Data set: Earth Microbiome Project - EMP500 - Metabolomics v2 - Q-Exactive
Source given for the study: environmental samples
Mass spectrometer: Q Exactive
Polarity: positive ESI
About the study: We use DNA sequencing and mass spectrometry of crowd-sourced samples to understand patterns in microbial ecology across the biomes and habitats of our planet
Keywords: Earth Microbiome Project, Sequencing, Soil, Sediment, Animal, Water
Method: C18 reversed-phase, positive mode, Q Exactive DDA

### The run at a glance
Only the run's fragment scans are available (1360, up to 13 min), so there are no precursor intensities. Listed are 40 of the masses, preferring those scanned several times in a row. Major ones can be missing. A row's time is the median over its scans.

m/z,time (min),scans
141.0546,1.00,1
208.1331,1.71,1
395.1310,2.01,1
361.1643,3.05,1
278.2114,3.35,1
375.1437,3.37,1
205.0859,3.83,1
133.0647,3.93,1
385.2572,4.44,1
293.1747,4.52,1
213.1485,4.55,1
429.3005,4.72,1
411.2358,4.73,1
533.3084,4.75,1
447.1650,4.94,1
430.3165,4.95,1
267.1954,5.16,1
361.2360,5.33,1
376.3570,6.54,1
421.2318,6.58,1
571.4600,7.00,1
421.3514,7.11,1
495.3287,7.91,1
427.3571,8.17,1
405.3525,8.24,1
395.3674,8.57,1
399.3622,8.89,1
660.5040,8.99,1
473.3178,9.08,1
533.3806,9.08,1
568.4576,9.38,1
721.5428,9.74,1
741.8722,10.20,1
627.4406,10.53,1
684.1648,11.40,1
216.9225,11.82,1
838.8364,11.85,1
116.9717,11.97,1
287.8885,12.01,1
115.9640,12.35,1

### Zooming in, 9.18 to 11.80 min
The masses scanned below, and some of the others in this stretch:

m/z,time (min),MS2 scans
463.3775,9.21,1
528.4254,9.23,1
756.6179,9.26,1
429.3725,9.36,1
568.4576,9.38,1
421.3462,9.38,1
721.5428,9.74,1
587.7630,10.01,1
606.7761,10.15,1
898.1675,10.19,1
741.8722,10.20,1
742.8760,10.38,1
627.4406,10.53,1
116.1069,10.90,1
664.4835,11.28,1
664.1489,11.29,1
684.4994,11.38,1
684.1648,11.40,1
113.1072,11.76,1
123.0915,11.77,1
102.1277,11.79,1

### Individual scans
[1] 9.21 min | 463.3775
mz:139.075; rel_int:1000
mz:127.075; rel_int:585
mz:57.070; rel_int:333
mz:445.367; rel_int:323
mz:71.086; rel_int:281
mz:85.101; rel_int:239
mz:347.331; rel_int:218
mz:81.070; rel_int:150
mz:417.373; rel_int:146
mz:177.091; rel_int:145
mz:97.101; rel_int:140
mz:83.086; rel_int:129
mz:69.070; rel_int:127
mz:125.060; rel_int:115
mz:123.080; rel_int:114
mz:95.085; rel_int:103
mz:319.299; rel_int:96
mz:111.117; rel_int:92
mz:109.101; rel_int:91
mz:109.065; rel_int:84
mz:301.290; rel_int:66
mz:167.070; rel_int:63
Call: Ion formula C29H51O4+; adduct and structure open. (p = 0.98).
Peak formulas, by exact mass: m/z 57.070 C4H9+ | m/z 69.070 C5H9+ | m/z 71.086 C5H11+ | m/z 81.070 C6H9+ | m/z 83.086 C6H11+ | m/z 85.101 C6H13+ | m/z 95.085 C7H11+ | m/z 97.101 C7H13+ | m/z 109.065 C7H9O+ | m/z 109.101 C8H13+ | m/z 111.117 C8H15+ | m/z 123.080 C8H11O+ | m/z 125.060 C7H9O2+ | m/z 127.075 C7H11O2+ | m/z 139.075 C8H11O2+ | m/z 167.070 C9H11O3+ | m/z 177.091 C11H13O2+ | m/z 319.299 C22H39O+ | m/z 347.331 C24H43O+ | m/z 417.373 C28H49O2+ (loss of CH2O2) | m/z 445.367 C29H49O3+ (loss of H2O)

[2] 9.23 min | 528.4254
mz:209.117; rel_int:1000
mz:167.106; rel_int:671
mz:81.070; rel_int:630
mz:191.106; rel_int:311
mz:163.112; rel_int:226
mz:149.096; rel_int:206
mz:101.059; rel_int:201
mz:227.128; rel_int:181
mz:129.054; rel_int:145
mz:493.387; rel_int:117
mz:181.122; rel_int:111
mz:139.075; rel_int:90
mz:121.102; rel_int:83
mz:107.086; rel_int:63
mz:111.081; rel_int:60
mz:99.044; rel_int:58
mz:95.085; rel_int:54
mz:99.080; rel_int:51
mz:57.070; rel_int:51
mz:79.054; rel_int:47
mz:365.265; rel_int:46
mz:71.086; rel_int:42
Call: Ion formula C30H58NO6+; adduct and structure open. (p = 0.98).
Peak formulas, by exact mass: m/z 57.070 C4H9+ | m/z 71.086 C5H11+ | m/z 79.054 C6H7+ | m/z 81.070 C6H9+ | m/z 95.085 C7H11+ | m/z 99.044 C5H7O2+ | m/z 99.080 C6H11O+ | m/z 101.059 C5H9O2+ | m/z 107.086 C8H11+ | m/z 111.081 C7H11O+ | m/z 129.054 C6H9O3+ | m/z 139.075 C8H11O2+ | m/z 149.096 C10H13O+ | m/z 163.112 C11H15O+ | m/z 167.106 C10H15O2+ | m/z 181.122 C11H17O2+ | m/z 191.106 C12H15O2+ | m/z 209.117 C12H17O3+ | m/z 227.128 C12H19O4+ | m/z 493.387 C30H53O5+ (loss of H2O + NH3)

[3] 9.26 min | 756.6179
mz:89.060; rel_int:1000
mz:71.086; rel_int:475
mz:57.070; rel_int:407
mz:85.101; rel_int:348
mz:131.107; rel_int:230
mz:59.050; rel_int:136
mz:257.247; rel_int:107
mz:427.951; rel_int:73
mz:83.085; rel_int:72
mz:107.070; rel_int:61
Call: [M+NH4]+ of C40H82O11; a weak lead is CCCCCCCCCCCCCCCOCC(C)OCC(C)OCC(C)OCC(C)OCC(C)OCCOCCOCCOCCOCCO or something close to it. (p = 0.52). Likely class: Organooxygen compounds.
Peak formulas, by exact mass: m/z 57.070 C4H9+ | m/z 59.050 C3H7O+ | m/z 71.086 C5H11+ | m/z 83.085 C6H11+ | m/z 85.101 C6H13+ | m/z 107.070 C4H11O3+ | m/z 131.107 C7H15O2+ | m/z 257.247 C16H33O2+

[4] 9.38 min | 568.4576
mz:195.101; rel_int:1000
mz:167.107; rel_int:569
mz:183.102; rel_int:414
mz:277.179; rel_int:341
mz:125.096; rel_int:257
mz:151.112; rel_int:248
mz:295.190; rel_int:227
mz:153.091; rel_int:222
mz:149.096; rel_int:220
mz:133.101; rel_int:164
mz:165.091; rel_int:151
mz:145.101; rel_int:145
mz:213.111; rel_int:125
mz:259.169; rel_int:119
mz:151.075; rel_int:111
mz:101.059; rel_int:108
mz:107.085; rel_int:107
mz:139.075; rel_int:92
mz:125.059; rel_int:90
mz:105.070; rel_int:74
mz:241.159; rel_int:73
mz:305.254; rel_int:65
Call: Ion C33H62NO6+, likely [M+NH4]+ of C33H58O6; structure open. (p = 0.96).
Peak formulas, by exact mass: m/z 101.059 C5H9O2+ | m/z 105.070 C8H9+ | m/z 107.085 C8H11+ | m/z 125.059 C7H9O2+ | m/z 125.096 C8H13O+ | m/z 133.101 C10H13+ | m/z 139.075 C8H11O2+ | m/z 145.101 C11H13+ | m/z 149.096 C10H13O+ | m/z 151.075 C9H11O2+ | m/z 151.112 C10H15O+ | m/z 153.091 C9H13O2+ | m/z 165.091 C10H13O2+ | m/z 167.107 C10H15O2+ | m/z 183.102 C10H15O3+ | m/z 195.101 C11H15O3+ | m/z 213.111 C11H17O4+ | m/z 241.159 C17H21O+ | m/z 259.169 C17H23O2+ | m/z 277.179 C17H25O3+ | m/z 295.190 C17H27O4+

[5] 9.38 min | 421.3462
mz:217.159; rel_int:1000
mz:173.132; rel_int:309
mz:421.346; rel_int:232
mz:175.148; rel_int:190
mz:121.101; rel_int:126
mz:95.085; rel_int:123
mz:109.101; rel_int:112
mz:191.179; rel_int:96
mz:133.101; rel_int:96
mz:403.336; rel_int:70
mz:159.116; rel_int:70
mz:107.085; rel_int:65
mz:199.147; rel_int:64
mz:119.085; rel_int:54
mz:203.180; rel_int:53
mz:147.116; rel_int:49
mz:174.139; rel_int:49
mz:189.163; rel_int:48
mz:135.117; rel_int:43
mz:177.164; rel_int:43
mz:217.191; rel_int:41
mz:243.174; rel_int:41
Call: Ion formula C30H45O+; adduct and structure open. (p = 0.99). Likely class: Prenol lipids.
Peak formulas, by exact mass: m/z 95.085 C7H11+ | m/z 107.085 C8H11+ | m/z 109.101 C8H13+ | m/z 119.085 C9H11+ | m/z 133.101 C10H13+ | m/z 135.117 C10H15+ | m/z 147.116 C11H15+ | m/z 159.116 C12H15+ | m/z 173.132 C13H17+ | m/z 175.148 C13H19+ | m/z 177.164 C13H21+ | m/z 189.163 C14H21+ | m/z 191.179 C14H23+ | m/z 199.147 C15H19+ | m/z 203.180 C15H23+ | m/z 217.159 C15H21O+ | m/z 243.174 C17H23O+ | m/z 403.336 C30H43+ (loss of H2O) | m/z 421.346 C30H45O+ precursor

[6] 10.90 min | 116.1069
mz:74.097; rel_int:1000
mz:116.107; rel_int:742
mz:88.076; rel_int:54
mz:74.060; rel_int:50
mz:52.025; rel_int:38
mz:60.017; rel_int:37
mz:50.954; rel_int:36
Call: Ion formula C6H14NO+; adduct and structure open. (p = 1.00). Likely class: Carboxylic acids and derivatives.
Peak formulas, by exact mass: m/z 74.060 C3H8NO+ (loss of C3H6) | m/z 74.097 C4H12N+ (loss of C2H2O) | m/z 88.076 C4H10NO+ (loss of C2H4) | m/z 116.107 C6H14NO+ precursor

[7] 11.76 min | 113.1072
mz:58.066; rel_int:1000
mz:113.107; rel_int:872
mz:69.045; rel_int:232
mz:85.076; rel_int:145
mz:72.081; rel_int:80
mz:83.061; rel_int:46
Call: Ion C6H13N2+, likely [M+H]+ of C6H12N2; structure open. (p = 0.81). Likely class: Organonitrogen compounds.
Possible structures for C6H13N2 [M]+ (probability): 0.15 cyanomethyl-ethyl-dimethylazanium, CC[N+](C)(C)CC#N | 0.85 not listed
Peak formulas, by exact mass: m/z 58.066 C3H8N+ (loss of C3H5N) | m/z 69.045 C3H5N2+ (loss of C3H8) | m/z 72.081 C4H10N+ (loss of C2H3N) | m/z 83.061 C4H7N2+ (loss of C2H6) | m/z 85.076 C4H9N2+ (loss of C2H4) | m/z 113.107 C6H13N2+ precursor

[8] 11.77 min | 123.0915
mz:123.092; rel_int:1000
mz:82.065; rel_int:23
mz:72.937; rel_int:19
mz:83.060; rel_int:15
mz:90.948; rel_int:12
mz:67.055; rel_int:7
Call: Ion formula C7H11N2+; adduct and structure open. (p = 0.99).
Peak formulas, by exact mass: m/z 67.055 C5H7+ (loss of C2H4N2) | m/z 82.065 C5H8N+ (loss of C2H3N) | m/z 83.060 C4H7N2+ (loss of C3H4) | m/z 123.092 C7H11N2+ precursor

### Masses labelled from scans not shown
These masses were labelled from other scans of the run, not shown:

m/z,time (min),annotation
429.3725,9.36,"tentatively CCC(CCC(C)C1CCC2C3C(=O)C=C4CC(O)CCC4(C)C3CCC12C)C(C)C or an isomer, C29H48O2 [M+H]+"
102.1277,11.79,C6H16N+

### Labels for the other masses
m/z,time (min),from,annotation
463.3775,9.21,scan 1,C29H51O4+
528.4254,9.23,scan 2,C30H58NO6+
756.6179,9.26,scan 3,"tentatively CCCCCCCCCCCCCCCOCC(C)OCC(C)OCC(C)OCC(C)OCC(C)OCCOCCOCCOCCOCCO or an isomer, C40H82O11 [M+NH4]+, usually a lab contaminant"
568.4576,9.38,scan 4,probably C33H58O6 [M+NH4]+
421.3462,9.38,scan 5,C30H45O+
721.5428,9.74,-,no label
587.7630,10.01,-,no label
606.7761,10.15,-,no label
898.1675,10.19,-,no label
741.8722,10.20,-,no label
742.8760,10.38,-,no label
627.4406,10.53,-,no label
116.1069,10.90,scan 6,C6H14NO+
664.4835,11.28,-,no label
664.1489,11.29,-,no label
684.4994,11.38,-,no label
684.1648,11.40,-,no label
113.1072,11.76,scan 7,probably C6H12N2 [M+H]+
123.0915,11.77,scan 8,C7H11N2+